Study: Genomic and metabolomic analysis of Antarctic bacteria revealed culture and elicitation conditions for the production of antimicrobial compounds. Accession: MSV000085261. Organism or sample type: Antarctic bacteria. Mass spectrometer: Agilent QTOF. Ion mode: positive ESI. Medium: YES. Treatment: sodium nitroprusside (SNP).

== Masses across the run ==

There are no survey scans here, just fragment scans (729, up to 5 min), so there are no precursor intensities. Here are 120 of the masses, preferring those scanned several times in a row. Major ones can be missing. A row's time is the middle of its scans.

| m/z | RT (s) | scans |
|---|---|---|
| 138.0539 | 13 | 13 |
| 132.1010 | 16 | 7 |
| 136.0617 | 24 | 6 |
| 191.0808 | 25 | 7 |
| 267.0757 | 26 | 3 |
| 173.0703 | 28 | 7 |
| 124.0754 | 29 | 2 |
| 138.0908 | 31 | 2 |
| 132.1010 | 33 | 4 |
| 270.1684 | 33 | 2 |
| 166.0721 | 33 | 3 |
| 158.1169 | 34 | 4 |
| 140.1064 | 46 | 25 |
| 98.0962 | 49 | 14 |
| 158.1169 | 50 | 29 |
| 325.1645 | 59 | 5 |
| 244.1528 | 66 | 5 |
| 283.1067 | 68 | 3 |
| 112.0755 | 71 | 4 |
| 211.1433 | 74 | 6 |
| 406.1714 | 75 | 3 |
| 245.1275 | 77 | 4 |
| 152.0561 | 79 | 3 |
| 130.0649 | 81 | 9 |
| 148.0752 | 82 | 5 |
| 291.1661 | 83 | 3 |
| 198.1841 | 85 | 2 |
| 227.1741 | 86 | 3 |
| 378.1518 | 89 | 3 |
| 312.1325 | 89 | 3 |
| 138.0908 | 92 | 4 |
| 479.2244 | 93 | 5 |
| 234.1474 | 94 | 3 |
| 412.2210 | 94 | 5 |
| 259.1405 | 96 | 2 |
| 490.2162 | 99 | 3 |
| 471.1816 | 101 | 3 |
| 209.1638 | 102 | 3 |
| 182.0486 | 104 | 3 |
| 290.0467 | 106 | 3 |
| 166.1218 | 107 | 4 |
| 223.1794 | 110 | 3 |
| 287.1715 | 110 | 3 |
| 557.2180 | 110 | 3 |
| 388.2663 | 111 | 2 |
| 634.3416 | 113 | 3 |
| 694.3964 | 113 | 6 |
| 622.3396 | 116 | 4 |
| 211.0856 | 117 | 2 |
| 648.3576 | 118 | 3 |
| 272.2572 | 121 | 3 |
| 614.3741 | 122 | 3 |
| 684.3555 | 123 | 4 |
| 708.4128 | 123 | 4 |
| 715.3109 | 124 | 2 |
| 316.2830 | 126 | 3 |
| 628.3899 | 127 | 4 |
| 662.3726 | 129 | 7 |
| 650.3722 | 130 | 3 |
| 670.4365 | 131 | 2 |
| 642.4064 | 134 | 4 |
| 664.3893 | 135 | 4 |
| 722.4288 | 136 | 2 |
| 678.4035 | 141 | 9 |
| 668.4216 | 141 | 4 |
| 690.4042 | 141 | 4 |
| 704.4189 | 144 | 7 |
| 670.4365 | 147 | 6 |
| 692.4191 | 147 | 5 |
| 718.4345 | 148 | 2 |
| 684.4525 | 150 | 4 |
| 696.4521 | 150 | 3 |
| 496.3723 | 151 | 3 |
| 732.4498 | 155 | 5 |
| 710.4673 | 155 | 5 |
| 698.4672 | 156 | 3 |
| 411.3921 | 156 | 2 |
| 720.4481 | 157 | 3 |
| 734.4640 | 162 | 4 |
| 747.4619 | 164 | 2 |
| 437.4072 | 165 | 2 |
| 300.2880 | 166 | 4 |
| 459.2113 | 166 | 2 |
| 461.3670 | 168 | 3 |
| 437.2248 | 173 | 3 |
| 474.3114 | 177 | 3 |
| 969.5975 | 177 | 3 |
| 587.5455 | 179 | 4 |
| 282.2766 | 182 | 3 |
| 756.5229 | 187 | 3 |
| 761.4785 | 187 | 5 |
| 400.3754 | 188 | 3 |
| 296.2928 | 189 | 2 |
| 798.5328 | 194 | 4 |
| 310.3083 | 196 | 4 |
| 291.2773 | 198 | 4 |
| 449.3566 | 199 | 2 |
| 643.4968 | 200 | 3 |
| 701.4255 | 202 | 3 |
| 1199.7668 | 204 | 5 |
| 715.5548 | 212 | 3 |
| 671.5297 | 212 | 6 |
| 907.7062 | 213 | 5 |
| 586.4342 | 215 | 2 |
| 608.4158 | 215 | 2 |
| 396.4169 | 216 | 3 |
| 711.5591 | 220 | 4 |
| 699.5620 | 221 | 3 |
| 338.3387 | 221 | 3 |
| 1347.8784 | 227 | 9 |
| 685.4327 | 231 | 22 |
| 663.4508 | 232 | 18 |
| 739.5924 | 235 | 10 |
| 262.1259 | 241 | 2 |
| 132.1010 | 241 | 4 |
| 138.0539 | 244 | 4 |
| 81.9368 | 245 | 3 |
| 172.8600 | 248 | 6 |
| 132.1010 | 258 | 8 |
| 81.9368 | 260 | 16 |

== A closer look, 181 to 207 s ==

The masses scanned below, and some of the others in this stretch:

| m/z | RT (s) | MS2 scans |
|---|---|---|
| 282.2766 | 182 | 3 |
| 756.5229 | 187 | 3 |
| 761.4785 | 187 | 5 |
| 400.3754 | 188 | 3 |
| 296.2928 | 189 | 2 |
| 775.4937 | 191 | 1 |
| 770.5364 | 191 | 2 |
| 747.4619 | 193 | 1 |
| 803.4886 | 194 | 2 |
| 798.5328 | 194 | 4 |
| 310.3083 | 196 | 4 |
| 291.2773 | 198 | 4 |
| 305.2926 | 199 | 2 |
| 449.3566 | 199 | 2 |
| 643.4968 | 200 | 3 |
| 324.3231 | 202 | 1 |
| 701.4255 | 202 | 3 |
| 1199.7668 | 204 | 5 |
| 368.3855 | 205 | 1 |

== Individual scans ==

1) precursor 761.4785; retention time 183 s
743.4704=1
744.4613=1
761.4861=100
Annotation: Tentatively COC1CC(CCC2CCC(C)C(C(C)C(=O)O)O2)OC2(OC(C)(C3CCC(C)(C4OC(C5OC(O)(CO)C(C)CC5C)CC4C)O3)CC2C)C1C or a related isomer (C41H70O11, [M+Na]+). Another ion of the same compound would help confirm this.
Fragment ions: m/z 743.4704 C41H68NaO10+ (H2O lost) | m/z 761.4861 C41H70NaO11+ precursor

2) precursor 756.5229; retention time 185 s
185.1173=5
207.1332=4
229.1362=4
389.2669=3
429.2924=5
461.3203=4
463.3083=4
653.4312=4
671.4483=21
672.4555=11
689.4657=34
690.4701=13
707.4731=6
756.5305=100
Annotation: Elutes with scan 1, and the two masses fit one molecule, C41H70O11, as [M+Na]+ there and [M+NH4]+ here. The ion is then C41H74NO11+.
Fragment ions: m/z 185.1173 C10H17O3+ | m/z 389.2669 C24H37O4+ | m/z 461.3203 C28H45O5+ | m/z 463.3083 C27H43O6+ | m/z 671.4483 C40H63O8+ | m/z 689.4657 C40H65O9+ | m/z 707.4731 C40H67O10+ | m/z 756.5305 C41H74NO11+ precursor
Ranked candidates for C41H70O11 [M+NH4]+: COC1CC(CC2CCC(C)C(C(C)C(=O)O)O2)OC2(OC(C)(C3CCC(C)(C4OC(C5OC(CO)(OC)C(C)CC5C)CC4C)O3)CC2C)C1C: 0.17 | COCC1(O)OC(C2CC(C)C(C3(C)CCC(C4(C)CC(C)C5(OC(CC6CCC(C)C(C(C)C(=O)O)O6)CC(OC)C5C)O4)O3)O2)C(C)CC1C: 0.06 | COC1CC(CCC2CCC(C)C(C(C)C(=O)O)O2)OC2(OC(C)(C3CCC(C)(C4OC(C5OC(O)(CO)C(C)CC5C)CC4C)O3)CC2C)C1C: 0.04 | COC(=O)C(C)C1OC(CC2CC(OC)C(C)C3(O2)OC(C)(C2CCC(C)(C4OC(C5OC(O)(CO)C(C)CC5C)CC4C)O2)CC3C)CCC1C (in silico): 0.04 | other: 0.69

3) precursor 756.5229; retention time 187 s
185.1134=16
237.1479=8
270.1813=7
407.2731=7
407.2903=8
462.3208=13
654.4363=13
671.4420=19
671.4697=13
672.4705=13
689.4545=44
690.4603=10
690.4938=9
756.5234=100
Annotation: Elutes with scan 1, and the two masses fit one molecule, C41H70O11, as [M+Na]+ there and [M+NH4]+ here. Going by this scan only: Ion formula probably C41H75NO9P+. A better scan would help confirm this.
Fragment ions: m/z 237.1479 C14H21O3+ | m/z 270.1813 C11H29NO4P+ | m/z 462.3208 C27H44NO5+ | m/z 671.4420 C40H64O6P+ | m/z 672.4705 C40H67NO5P+ | m/z 689.4545 C40H66O7P+ | m/z 756.5234 C41H75NO9P+ precursor

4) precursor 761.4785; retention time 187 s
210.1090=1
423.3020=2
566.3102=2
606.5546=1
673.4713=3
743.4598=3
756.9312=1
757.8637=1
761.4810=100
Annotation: Composition C41H70NaO11+; not identified further. Another ion of the same compound would help confirm this.

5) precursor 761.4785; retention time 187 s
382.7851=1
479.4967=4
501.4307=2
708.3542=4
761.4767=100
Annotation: Composition C41H70NaO11+; not identified further. Another ion of the same compound would help confirm this.

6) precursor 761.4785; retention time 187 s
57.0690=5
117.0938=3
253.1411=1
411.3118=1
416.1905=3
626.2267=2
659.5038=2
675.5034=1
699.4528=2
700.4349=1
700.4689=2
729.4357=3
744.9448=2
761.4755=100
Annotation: Composition C41H70NaO11+; not identified further. Another ion of the same compound would help confirm this.

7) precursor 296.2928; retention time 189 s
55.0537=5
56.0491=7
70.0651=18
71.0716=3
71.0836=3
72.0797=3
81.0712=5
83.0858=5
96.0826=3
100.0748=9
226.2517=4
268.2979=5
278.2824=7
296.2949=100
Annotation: Likely formula C19H37NO ([M+H]+, ion C19H38NO+).
Fragment ions: m/z 55.0537 C4H7+ | m/z 56.0491 C3H6N+ | m/z 70.0651 C4H8N+ | m/z 72.0797 C4H10N+ | m/z 81.0712 C6H9+ | m/z 83.0858 C6H11+ | m/z 100.0748 C5H10NO+ (C14H28 lost) | m/z 226.2517 C15H32N+ (C4H6O lost) | m/z 268.2979 C18H38N+ (CO lost) | m/z 278.2824 C19H36N+ (H2O lost) | m/z 296.2949 C19H38NO+ precursor

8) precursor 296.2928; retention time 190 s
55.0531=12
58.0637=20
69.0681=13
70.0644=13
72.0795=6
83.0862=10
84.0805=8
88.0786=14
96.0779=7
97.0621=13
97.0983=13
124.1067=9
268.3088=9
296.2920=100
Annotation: Composition C19H38NO+; not identified further. A better scan would help confirm this.
Fragment ions: m/z 55.0531 C4H7+ | m/z 58.0637 C3H8N+ | m/z 69.0681 C5H9+ | m/z 70.0644 C4H8N+ | m/z 72.0795 C4H10N+ | m/z 83.0862 C6H11+ | m/z 84.0805 C5H10N+ | m/z 296.2920 C19H38NO+ precursor

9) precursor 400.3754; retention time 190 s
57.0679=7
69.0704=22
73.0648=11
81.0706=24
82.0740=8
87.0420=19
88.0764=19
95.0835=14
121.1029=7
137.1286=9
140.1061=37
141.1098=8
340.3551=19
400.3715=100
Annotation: Neutral losses: C2H4O2 to 340.3551. By mass alone: 88.0764 C4H10NO+, 81.0706 C6H9+, 69.0704 C5H9+. Formula candidates: C24H50NO3+, score 0.48.

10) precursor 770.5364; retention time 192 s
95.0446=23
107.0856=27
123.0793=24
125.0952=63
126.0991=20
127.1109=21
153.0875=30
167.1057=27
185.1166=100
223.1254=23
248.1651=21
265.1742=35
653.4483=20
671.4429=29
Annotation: By mass alone: 107.0856 C8H11+.

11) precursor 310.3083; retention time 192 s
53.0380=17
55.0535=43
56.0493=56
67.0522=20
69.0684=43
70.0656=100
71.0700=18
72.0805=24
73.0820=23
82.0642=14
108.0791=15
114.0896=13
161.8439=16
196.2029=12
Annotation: Tentatively the lipid FA 20:1 amide (C20H39NO, [M+H]+). A better scan would help confirm this.
Fragment ions: m/z 53.0380 C4H5+ | m/z 55.0535 C4H7+ | m/z 56.0493 C3H6N+ | m/z 69.0684 C5H9+ | m/z 70.0656 C4H8N+ | m/z 72.0805 C4H10N+ | m/z 82.0642 C5H8N+ | m/z 108.0791 C7H10N+ | m/z 114.0896 C6H12NO+ (C14H28 lost)

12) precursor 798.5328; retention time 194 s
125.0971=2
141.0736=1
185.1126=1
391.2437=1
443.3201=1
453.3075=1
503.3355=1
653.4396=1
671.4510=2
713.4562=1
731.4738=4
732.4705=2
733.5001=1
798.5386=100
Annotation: Ion formula probably C43H76NO12+. A better scan would help confirm this.
Fragment ions: m/z 125.0971 C8H13O+ | m/z 503.3355 C30H47O6+ | m/z 671.4510 C40H63O8+ | m/z 713.4562 C42H65O9+ | m/z 731.4738 C42H67O10+ | m/z 732.4705 C41H66NO10+ | m/z 733.5001 C39H73O12+ (C4H3N lost) | m/z 798.5386 C43H76NO12+ precursor

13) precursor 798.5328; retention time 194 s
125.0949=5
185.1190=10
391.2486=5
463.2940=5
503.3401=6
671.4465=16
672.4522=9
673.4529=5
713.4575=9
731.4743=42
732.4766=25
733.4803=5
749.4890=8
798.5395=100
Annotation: Composition C43H76NO12+; not identified further. A better scan would help confirm this.
Fragment ions: m/z 125.0949 C8H13O+ | m/z 391.2486 C23H35O5+ | m/z 503.3401 C30H47O6+ | m/z 671.4465 C40H63O8+ | m/z 713.4575 C42H65O9+ | m/z 731.4743 C42H67O10+ | m/z 798.5395 C43H76NO12+ precursor

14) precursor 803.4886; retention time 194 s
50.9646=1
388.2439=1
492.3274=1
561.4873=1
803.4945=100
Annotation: Ion formula probably C43H72NaO12+. Another ion of the same compound would help confirm this.

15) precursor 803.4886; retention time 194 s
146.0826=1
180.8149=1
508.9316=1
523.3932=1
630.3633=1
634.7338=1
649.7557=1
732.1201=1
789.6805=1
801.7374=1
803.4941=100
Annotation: Ion formula probably C43H72NaO12+. Another ion of the same compound would help confirm this.

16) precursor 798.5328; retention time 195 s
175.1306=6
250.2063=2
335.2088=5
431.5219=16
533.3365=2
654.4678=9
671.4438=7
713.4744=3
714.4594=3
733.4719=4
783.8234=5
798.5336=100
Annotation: Ion formula probably C43H76NO12+. A better scan would help confirm this.
Fragment ions: m/z 175.1306 C9H19O3+ | m/z 654.4678 C40H64NO6+ | m/z 671.4438 C40H63O8+ | m/z 713.4744 C39H69O11+ (C4H7NO lost) | m/z 714.4594 C41H64NO9+ | m/z 798.5336 C43H76NO12+ precursor

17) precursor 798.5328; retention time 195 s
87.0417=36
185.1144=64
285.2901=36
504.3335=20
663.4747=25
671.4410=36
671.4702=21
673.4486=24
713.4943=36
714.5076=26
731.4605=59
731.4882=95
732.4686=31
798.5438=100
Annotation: Composition C43H76NO12+; not identified further. A better scan would help confirm this.
Fragment ions: m/z 504.3335 C29H46NO6+ | m/z 663.4747 C39H67O8+ (C4H9NO4 lost) | m/z 671.4410 C36H63O11+ (C7H13NO lost) | m/z 671.4702 C37H67O10+ (C6H9NO2 lost) | m/z 673.4486 C36H65O11+ (C7H11NO lost) | m/z 714.5076 C39H72NO10+ (C4H4O2 lost) | m/z 731.4882 C39H71O12+ (C4H5N lost) | m/z 732.4686 C41H66NO10+

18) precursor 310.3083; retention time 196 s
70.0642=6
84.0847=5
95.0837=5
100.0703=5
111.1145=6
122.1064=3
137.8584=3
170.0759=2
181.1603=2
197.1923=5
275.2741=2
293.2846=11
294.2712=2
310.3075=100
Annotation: Ion formula probably C20H40NO+.

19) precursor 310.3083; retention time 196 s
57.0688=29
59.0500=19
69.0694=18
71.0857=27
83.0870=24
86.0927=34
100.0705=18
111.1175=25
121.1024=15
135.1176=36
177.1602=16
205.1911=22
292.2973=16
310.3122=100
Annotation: Tentatively the lipid FA 20:1 amide (C20H39NO, [M+H]+).
Fragment ions: m/z 57.0688 C4H9+ | m/z 59.0500 C3H7O+ | m/z 69.0694 C5H9+ | m/z 71.0857 C5H11+ | m/z 111.1175 C8H15+ (C12H25NO lost) | m/z 135.1176 C10H15+ | m/z 292.2973 C20H38N+ (H2O lost) | m/z 310.3122 C20H40NO+ precursor

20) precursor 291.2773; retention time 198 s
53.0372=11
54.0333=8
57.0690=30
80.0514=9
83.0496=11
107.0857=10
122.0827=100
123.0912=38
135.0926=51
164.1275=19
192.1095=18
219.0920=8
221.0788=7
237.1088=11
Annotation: Formula candidates: C19H35N2+, score 0.51. Top candidate: [M+H]+ of C19H34N2. Under C19H35N2+: assigned product ions: 135.0926 C8H11N2+, 123.0912 C7H11N2+, 107.0857 C8H11+, 57.0690 C4H9+, 54.0333 C3H4N+, 53.0372 C4H5+.

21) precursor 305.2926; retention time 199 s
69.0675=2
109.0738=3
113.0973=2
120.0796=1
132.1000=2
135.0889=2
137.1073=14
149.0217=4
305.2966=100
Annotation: By mass alone: 137.1073 C8H13N2+.

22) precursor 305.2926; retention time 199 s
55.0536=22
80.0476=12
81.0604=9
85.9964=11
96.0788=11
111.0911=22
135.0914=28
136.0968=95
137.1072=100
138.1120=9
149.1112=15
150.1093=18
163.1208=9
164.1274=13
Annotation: By mass alone: 137.1072 C8H13N2+, 55.0536 C4H7+.

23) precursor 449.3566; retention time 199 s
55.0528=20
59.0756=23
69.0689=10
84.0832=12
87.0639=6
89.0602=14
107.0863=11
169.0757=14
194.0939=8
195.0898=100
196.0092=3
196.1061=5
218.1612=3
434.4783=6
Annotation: By mass alone: 107.0863 C8H11+, 89.0602 C4H9O2+, 69.0689 C5H9+, 55.0528 C4H7+.

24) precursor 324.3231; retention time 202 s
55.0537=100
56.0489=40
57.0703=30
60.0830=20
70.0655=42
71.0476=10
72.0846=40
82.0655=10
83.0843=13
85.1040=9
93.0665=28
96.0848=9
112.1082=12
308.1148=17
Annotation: Ion formula probably C21H42NO+. A better scan would help confirm this.
Fragment ions: m/z 55.0537 C4H7+ | m/z 56.0489 C3H6N+ | m/z 57.0703 C4H9+ | m/z 70.0655 C4H8N+ | m/z 71.0476 C4H7O+ | m/z 82.0655 C5H8N+ | m/z 83.0843 C6H11+
Ranked candidates for C21H41NO [M+H]+: 1-piperidin-1-ylhexadecan-1-one, CCCCCCCCCCCCCCCC(=O)N1CCCCC1: 0.24 | other: 0.76

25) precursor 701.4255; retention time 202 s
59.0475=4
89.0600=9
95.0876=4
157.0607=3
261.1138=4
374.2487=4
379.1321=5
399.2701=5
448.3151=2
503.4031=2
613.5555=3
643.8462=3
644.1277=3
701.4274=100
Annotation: By mass alone: 89.0600 C4H9O2+, 59.0475 C3H7O+. Possible markers: 89.0600 (polyethylene glycol unit).

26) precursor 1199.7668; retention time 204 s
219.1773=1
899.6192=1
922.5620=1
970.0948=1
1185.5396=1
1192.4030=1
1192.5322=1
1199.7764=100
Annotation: Ion formula probably C73H108NaO12+. A better scan would help confirm this.

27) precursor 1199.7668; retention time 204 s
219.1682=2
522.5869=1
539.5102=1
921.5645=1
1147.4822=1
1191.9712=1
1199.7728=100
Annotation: Ion formula probably C73H108NaO12+. A better scan would help confirm this.

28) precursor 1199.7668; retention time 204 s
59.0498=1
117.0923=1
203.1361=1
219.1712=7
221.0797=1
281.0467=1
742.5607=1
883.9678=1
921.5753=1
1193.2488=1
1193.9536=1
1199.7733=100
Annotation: [M+Na]+ of C73H108O12, probably Antioxidant 1010, CC(C)(C)c1cc(CCC(=O)OCC(COC(=O)CCc2cc(C(C)(C)C)c(O)c(C(C)(C)C)c2)(COC(=O)CCc2cc(C(C)(C)C)c(O)c(C(C)(C)C)c2)COC(=O)CCc2cc(C(C)(C)C)c(O)c(C(C)(C)C)c2)cc(C(C)(C)C)c1O. A better scan would help confirm this.
Fragment ions: m/z 59.0498 C3H7O+ | m/z 219.1712 C13H24NaO+ | m/z 1199.7733 C73H108NaO12+ precursor
Ranked candidates for C73H108O12 [M+Na]+: Antioxidant 1010, CC(C)(C)c1cc(CCC(=O)OCC(COC(=O)CCc2cc(C(C)(C)C)c(O)c(C(C)(C)C)c2)(COC(=O)CCc2cc(C(C)(C)C)c(O)c(C(C)(C)C)c2)COC(=O)CCc2cc(C(C)(C)C)c(O)c(C(C)(C)C)c2)cc(C(C)(C)C)c1O: 0.86 | other: 0.14

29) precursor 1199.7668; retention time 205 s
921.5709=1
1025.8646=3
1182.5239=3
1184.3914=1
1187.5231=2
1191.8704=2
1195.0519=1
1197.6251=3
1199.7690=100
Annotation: Composition C73H108NaO12+; not identified further. A better scan would help confirm this.

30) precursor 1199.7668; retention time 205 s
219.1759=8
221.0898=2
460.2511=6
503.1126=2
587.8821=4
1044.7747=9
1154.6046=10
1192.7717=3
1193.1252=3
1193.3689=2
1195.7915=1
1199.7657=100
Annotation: Ion formula probably C73H108NaO12+. A better scan would help confirm this.

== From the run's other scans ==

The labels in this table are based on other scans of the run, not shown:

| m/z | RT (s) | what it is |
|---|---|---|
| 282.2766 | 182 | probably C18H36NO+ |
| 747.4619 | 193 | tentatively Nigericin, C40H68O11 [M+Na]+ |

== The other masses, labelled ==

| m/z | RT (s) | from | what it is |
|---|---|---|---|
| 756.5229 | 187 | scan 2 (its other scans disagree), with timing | probably [M+NH4]+ of the molecule that gives 761.4785 (C41H70O11) |
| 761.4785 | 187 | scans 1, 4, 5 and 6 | tentatively COC1CC(CCC2CCC(C)C(C(C)C(=O)O)O2)OC2(OC(C)(C3CCC(C)(C4OC(C5OC(O)(CO)C(C)CC5C)CC4C)O3)CC2C)C1C or an isomer, C41H70O11 [M+Na]+ |
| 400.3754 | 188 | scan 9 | unknown |
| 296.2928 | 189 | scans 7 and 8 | probably C19H37NO [M+H]+ |
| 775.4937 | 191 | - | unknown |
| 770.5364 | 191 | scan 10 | unknown |
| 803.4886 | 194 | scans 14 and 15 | tentatively C43H72NaO12+ |
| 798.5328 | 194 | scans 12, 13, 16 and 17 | tentatively C43H76NO12+ |
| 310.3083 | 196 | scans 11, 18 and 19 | tentatively FA 20:1 amide, C20H39NO [M+H]+ |
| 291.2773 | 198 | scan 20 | unknown |
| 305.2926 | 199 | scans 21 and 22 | unknown |
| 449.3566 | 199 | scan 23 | unknown |
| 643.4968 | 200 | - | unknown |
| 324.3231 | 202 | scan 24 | tentatively C21H42NO+ |
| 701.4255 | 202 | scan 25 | unknown |
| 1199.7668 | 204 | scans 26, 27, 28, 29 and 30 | likely Antioxidant 1010, C73H108O12 [M+Na]+, usually a lab contaminant |
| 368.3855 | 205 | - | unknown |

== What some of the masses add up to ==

- At 187 s, 2 masses probably come from one molecule, tentatively COC1CC(CCC2CCC(C)C(C(C)C(=O)O)O2)OC2(OC(C)(C3CCC(C)(C4OC(C5OC(O)(CO)C(C)CC5C)CC4C)O3)CC2C)C1C or an isomer (C41H70O11): 761.4785 [M+Na]+ and 756.5229 [M+NH4]+.